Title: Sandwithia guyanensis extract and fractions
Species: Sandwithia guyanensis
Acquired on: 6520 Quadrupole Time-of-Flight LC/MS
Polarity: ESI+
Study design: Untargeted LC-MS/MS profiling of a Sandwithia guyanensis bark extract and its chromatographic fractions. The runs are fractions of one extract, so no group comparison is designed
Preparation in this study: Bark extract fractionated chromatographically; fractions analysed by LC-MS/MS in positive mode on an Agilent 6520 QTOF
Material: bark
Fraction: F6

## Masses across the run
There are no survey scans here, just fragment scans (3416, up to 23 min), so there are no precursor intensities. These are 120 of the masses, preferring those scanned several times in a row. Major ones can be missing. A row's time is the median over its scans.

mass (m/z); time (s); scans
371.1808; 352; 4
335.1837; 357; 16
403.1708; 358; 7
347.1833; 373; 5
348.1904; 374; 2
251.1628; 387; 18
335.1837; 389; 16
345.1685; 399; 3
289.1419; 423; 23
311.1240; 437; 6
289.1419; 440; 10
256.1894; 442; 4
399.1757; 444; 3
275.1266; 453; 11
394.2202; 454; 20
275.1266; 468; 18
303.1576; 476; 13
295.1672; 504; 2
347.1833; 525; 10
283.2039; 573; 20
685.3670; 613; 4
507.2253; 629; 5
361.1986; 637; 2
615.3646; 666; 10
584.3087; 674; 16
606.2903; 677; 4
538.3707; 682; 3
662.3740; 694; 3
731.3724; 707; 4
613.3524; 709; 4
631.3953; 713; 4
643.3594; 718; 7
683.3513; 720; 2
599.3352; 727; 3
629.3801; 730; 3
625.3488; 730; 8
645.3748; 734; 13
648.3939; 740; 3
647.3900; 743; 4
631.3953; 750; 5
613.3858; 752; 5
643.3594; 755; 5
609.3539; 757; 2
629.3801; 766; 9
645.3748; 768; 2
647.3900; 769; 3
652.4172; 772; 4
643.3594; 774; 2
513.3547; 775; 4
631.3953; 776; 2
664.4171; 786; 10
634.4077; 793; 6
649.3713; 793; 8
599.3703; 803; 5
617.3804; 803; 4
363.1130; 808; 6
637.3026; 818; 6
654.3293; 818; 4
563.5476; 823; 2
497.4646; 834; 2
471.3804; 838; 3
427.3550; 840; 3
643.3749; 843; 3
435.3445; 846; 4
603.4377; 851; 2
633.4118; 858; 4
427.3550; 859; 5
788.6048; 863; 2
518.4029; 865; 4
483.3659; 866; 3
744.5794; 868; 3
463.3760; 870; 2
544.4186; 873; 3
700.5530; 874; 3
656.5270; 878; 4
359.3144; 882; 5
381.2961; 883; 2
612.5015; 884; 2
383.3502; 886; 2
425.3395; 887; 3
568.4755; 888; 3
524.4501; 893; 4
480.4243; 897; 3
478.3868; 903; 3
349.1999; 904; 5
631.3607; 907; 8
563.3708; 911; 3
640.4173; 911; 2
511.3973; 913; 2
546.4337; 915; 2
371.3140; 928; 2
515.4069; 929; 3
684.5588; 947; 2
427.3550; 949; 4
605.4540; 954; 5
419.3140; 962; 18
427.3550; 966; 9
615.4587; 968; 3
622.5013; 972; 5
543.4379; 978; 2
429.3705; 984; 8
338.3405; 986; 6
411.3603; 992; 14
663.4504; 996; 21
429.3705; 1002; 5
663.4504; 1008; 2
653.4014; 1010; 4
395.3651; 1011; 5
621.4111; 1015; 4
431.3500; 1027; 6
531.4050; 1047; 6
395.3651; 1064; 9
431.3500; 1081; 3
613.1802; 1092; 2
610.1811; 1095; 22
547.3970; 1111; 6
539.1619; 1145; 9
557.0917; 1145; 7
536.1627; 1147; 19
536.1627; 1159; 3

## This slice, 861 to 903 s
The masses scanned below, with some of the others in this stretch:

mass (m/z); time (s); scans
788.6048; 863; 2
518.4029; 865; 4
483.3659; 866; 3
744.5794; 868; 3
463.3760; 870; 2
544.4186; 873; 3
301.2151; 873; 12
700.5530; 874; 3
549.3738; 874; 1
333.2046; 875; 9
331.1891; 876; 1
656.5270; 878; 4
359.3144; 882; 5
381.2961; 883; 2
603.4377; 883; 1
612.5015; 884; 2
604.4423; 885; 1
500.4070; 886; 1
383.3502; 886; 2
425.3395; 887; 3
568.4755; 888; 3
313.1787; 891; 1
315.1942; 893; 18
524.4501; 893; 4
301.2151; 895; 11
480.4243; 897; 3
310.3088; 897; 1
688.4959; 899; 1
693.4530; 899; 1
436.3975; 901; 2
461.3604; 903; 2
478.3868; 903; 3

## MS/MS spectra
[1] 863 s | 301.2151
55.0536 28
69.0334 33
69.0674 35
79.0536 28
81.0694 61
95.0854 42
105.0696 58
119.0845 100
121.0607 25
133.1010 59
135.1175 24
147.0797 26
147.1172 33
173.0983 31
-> Assigned product ions: 133.1010 C10H13+, 105.0696 C8H9+, 95.0854 C7H11+, 81.0694 C6H9+. The ion is C20H29O2+. Confidence 0.99.

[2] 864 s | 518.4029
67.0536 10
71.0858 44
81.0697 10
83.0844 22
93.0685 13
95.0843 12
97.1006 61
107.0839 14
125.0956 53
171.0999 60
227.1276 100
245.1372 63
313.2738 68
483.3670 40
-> Mass differences fit H2O + NH3 to 483.3670. Assigned ions: 313.2738 C19H37O3+, 227.1276 C12H19O4+, 97.1006 C7H13+. Best ion formula, uncertain: C28H56NO7+.

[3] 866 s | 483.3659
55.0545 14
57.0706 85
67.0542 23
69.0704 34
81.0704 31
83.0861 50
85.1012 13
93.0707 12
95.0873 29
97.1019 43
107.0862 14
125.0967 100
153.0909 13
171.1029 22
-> Ranked ion formulas (unconfirmed): C28H51O6+ 0.84. Top candidate: [M+H]+ of C28H50O6. Under C28H51O6+: peaks explained: 125.0967 C8H13O+, 83.0861 C6H11+, 57.0706 C4H9+. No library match.

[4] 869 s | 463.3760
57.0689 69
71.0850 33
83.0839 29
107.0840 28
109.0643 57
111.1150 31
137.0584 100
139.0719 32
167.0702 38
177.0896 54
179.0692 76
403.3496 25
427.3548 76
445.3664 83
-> Mass differences fit H2O to 445.3664. Fragment formulas: 445.3664 C29H49O3+, 167.0702 C9H11O3+, 109.0643 C7H9O+, 71.0850 C5H11+. Likely formula C29H50O4 ([M+H]+, ion C29H51O4+).

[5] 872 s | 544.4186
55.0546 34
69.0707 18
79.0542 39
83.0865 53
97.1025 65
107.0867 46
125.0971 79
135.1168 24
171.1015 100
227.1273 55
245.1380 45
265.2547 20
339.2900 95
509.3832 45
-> Mass differences fit H2O + NH3 to 509.3832. Assigned product ions: 509.3832 C30H53O6+, 339.2900 C21H39O3+, 227.1273 C12H19O4+, 171.1015 C9H15O3+, 125.0971 C8H13O+, 83.0865 C6H11+. Best ion formula, uncertain: C30H58NO7+. Confidence 0.83.

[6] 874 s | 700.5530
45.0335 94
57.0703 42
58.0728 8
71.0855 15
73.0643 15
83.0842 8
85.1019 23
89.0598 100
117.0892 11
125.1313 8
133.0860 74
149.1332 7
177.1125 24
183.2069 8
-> Assigned ions: 89.0598 C4H9O2+, 45.0335 C2H5O+. Tentatively CCCCCCCCCCCCCCCCOCCOCCOCCOCCOCCOCCOCCOCCOCCOCCO or a related isomer (C36H74O11, [M+NH4]+). Confidence 0.52. Likely class: Organooxygen compounds.
Candidates for C36H74O11 [M+NH4]+, with the chance of each: CCCCCCCCCCCCCCCCOCCOCCOCCOCCOCCOCCOCCOCCOCCOCCO: 0.40; none of these: 0.60

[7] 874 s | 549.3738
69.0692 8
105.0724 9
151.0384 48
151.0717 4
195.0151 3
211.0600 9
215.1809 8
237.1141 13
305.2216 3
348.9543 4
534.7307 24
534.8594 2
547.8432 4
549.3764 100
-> Best ion formula, uncertain: C30H54NaO7+. Another ion of the same compound would help confirm this. Confidence 0.77.

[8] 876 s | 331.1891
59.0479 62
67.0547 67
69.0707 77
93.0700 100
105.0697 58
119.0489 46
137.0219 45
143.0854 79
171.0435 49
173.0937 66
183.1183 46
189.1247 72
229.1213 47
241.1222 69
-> Assigned ions: 241.1222 C16H17O2+, 143.0854 C11H11+, 93.0700 C7H9+, 69.0707 C5H9+. Likely formula C20H26O4 ([M+H]+, ion C20H27O4+). Confidence 0.82.
Candidates for C20H26O4 [M+H]+, with the chance of each: Jolkinolide B, CC1=C2C3OC34CCC3C(C)(C)CCCC3(C)C4C3OC23OC1=O: 0.20; none of these: 0.80

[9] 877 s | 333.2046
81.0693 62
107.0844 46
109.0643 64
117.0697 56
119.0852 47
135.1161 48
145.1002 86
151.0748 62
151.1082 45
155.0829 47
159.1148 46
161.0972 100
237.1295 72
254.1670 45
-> Peaks explained: 151.0748 C9H11O2+, 135.1161 C10H15+, 119.0852 C9H11+, 117.0697 C9H9+, 109.0643 C7H9O+, 81.0693 C6H9+. Likely formula C20H28O4 ([M+H]+, ion C20H29O4+).

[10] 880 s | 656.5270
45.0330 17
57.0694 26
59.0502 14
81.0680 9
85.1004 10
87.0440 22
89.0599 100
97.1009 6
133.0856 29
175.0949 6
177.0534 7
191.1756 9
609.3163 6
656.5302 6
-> Fragments: 97.1009 C7H13+, 87.0440 C4H7O2+, 85.1004 C6H13+, 59.0502 C3H7O+, 57.0694 C4H9+, 45.0330 C2H5O+. Tentatively CCCCCCCCCCCCCCCCOCCOCCOCCOCCOCCOCCOCCOCCOCCO or a related isomer (C34H70O10, [M+NH4]+). Confidence 0.51. Likely class: Organooxygen compounds.

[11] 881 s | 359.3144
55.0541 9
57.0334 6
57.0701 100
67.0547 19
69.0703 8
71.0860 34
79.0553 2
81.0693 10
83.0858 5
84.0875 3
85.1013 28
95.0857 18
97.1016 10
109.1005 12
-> [M+H]+ of MG 18:0, C21H42O4; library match, given at the level the spectrum supports. Branching and the place of the chain on the backbone are not determined. (monoacylglycerol)

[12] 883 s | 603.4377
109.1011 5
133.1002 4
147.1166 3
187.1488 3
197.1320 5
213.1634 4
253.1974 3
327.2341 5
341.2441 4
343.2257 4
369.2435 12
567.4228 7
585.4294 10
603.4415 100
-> Mass differences fit H2O to 585.4294. Fragment formulas: 585.4294 C40H57O3+, 369.2435 C24H33O3+, 197.1320 C15H17+, 109.1011 C8H13+. Best ion formula, uncertain: C40H59O4+. Confidence 0.89.

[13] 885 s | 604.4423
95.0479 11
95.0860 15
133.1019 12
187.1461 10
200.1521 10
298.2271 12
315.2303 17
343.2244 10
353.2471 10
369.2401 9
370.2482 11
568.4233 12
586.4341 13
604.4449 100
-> Mass differences fit H2O to 586.4341, 2 H2O to 568.4233. Best ion formula, uncertain: C40H59O4+. The selected precursor is its M+1 isotope peak.

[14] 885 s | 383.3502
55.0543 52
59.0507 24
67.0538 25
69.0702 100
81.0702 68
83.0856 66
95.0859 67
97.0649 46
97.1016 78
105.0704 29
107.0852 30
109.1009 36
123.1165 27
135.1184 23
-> Fragment formulas: 97.1016 C7H13+, 81.0702 C6H9+, 69.0702 C5H9+. Tentatively the lipid FA 24:1;O (C24H46O3, [M+H]+). Confidence 0.56.

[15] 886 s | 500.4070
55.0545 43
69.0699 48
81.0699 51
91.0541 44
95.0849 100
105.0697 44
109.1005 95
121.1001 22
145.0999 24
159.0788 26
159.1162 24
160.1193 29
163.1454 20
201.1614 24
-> Best ion formula, uncertain: C32H54NO3+. Confidence 0.81.

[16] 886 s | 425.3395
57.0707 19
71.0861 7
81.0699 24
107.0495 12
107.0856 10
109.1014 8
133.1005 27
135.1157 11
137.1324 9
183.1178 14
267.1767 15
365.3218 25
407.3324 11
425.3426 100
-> The ion is C29H45O2+. Confidence 1.00. Likely class: Steroids and steroid derivatives.

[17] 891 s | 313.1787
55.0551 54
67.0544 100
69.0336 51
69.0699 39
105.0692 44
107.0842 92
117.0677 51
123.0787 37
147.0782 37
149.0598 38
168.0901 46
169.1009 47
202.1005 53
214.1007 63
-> Fragments: 67.0544 C5H7+, 55.0551 C4H7+. The ion is C20H25O3+.

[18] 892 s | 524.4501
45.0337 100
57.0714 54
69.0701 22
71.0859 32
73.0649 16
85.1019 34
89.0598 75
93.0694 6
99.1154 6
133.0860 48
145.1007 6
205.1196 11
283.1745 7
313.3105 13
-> Fragments: 85.1019 C6H13+, 45.0337 C2H5O+. Likely formula C28H58O7 ([M+NH4]+, ion C28H62NO7+). Confidence 0.89.
Candidates for C28H58O7 [M+NH4]+, with the chance of each: CCCCCCCCCCCCCCCCOCCOCCOCCOCCOCCOCCO: 0.47; none of these: 0.53

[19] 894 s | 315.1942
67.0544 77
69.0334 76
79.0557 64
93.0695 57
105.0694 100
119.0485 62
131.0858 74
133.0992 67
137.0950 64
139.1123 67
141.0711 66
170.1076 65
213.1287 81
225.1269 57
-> Peaks explained: 105.0694 C8H9+, 67.0544 C5H7+. The ion is C20H27O3+. Confidence 0.98.

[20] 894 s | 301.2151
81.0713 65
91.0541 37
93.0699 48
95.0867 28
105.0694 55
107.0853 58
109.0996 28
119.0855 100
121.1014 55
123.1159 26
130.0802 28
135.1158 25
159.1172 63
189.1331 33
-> Fragments: 159.1172 C12H15+, 119.0855 C9H11+, 107.0853 C8H11+, 105.0694 C8H9+, 93.0699 C7H9+, 91.0541 C7H7+. The ion is C20H29O2+. Confidence 1.00.

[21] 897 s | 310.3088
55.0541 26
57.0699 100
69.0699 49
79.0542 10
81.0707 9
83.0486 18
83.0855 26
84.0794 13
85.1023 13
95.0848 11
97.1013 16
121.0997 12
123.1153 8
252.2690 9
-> Assigned product ions: 69.0699 C5H9+, 57.0699 C4H9+, 55.0541 C4H7+. The ion is C20H40NO+. Confidence 0.98.

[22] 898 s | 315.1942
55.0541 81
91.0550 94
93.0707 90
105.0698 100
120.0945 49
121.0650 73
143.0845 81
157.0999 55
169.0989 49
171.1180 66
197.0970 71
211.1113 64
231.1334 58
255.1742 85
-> Fragments: 105.0698 C8H9+, 91.0550 C7H7+. The ion is C20H27O3+. Confidence 0.99.

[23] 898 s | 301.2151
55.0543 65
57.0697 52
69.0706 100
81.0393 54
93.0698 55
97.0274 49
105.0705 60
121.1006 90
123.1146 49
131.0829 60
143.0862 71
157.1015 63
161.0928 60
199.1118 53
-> Assigned product ions: 157.1015 C12H13+, 143.0862 C11H11+, 105.0705 C8H9+, 93.0698 C7H9+, 69.0706 C5H9+, 55.0543 C4H7+. The ion is C20H29O2+. Confidence 0.99.

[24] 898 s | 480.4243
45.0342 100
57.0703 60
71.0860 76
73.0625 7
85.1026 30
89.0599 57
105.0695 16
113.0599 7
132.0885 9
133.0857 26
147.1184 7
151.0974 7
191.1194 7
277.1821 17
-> Peaks explained: 71.0860 C5H11+, 45.0342 C2H5O+. Likely formula C26H54O6 ([M+NH4]+, ion C26H58NO6+). Confidence 0.85.

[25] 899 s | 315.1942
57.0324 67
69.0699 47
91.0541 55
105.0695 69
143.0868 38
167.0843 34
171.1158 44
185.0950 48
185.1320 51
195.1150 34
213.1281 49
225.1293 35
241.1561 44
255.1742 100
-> Assigned ions: 255.1742 C18H23O+, 213.1281 C15H17O+, 185.1320 C14H17+, 105.0695 C8H9+, 91.0541 C7H7+, 69.0699 C5H9+. The ion is C20H27O3+. Confidence 0.99.

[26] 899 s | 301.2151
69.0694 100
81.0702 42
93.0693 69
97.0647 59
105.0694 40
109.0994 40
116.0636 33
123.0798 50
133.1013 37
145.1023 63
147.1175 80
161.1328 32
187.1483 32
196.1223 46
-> Assigned product ions: 147.1175 C11H15+, 123.0798 C8H11O+, 97.0647 C6H9O+, 93.0693 C7H9+, 81.0702 C6H9+, 69.0694 C5H9+. The ion is C20H29O2+. Confidence 1.00.

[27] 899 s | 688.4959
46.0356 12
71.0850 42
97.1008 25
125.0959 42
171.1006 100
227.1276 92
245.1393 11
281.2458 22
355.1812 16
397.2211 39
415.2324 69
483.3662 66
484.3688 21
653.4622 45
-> Mass differences fit H2O + NH3 to 653.4622. Small ions: 97.1008 C7H13+, 71.0850 C5H11+. Formula: undetermined. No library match.

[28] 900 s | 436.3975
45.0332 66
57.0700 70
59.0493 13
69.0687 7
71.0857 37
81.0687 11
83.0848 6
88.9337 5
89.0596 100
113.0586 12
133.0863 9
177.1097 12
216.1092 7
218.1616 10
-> Assigned ions: 57.0700 C4H9+, 45.0332 C2H5O+. Likely formula C24H50O5 ([M+NH4]+, ion C24H54NO5+). Confidence 0.92. Likely class: Organooxygen compounds.
Candidates for C24H50O5 [M+NH4]+, with the chance of each: 2-[2-[2-(2-hexadecoxyethoxy)ethoxy]ethoxy]ethanol, CCCCCCCCCCCCCCCCOCCOCCOCCOCCO: 0.50; none of these: 0.50

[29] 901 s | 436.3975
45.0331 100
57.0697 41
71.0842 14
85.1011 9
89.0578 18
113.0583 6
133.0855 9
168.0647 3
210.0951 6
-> Peaks explained: 85.1011 C6H13+, 57.0697 C4H9+, 45.0331 C2H5O+. Likely formula C24H50O5 ([M+NH4]+, ion C24H54NO5+). Confidence 0.95. Likely class: Organooxygen compounds.
Candidates for C24H50O5 [M+NH4]+, with the chance of each: 2-[2-[2-(2-hexadecoxyethoxy)ethoxy]ethoxy]ethanol, CCCCCCCCCCCCCCCCOCCOCCOCCOCCO: 0.50; none of these: 0.50

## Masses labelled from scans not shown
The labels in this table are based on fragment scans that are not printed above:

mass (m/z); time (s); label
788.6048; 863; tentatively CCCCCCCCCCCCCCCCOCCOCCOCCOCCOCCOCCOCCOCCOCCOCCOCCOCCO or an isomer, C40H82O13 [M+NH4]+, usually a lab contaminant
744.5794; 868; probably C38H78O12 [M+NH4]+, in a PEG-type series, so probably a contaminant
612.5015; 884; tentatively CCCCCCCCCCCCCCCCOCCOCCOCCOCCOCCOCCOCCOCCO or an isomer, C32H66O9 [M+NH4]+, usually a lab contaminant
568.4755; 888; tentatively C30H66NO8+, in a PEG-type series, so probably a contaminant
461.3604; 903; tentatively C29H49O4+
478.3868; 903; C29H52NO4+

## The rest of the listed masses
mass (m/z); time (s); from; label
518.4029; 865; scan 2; tentatively C28H56NO7+
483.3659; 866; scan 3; not assigned
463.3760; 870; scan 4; probably C29H50O4 [M+H]+
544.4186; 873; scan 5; tentatively C30H58NO7+
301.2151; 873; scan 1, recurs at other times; C20H29O2+ (perhaps background, or a peak's tail)
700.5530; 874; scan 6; tentatively CCCCCCCCCCCCCCCCOCCOCCOCCOCCOCCOCCOCCOCCOCCOCCO or an isomer, C36H74O11 [M+NH4]+, usually a lab contaminant
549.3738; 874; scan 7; tentatively C30H54NaO7+
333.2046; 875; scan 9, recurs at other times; probably C20H28O4 [M+H]+ (perhaps background, or a peak's tail)
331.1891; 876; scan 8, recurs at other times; probably C20H26O4 [M+H]+ (perhaps background, or a peak's tail)
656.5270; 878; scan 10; tentatively CCCCCCCCCCCCCCCCOCCOCCOCCOCCOCCOCCOCCOCCOCCO or an isomer, C34H70O10 [M+NH4]+, usually a lab contaminant
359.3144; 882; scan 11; putatively MG 18:0, C21H42O4 [M+H]+
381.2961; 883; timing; probably [M+Na]+ of the molecule that gives 359.3144 (putatively MG 18:0)
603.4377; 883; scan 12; tentatively C40H59O4+
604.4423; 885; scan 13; perhaps an isotope peak of C40H59O4+
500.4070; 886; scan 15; tentatively C32H54NO3+
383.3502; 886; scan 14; tentatively FA 24:1;O, C24H46O3 [M+H]+
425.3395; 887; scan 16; C29H45O2+
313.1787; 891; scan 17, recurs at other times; probably C20H25O3+ (perhaps background, or a peak's tail)
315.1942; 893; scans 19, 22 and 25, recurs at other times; C20H27O3+ (perhaps background, or a peak's tail)
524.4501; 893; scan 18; probably C28H58O7 [M+NH4]+, in a PEG-type series, so probably a contaminant
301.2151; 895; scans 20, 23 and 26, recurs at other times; C20H29O2+ (perhaps background, or a peak's tail)
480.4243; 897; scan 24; probably C26H54O6 [M+NH4]+, in a PEG-type series, so probably a contaminant
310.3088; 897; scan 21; C20H40NO+
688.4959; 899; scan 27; not assigned
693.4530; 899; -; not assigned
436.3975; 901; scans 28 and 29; probably C24H50O5 [M+NH4]+, in a PEG-type series, so probably a contaminant

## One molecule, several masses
- At 882 s, 2 masses probably come from one molecule, putatively MG 18:0 (C21H42O4): 359.3144 [M+H]+ and 381.2961 [M+Na]+.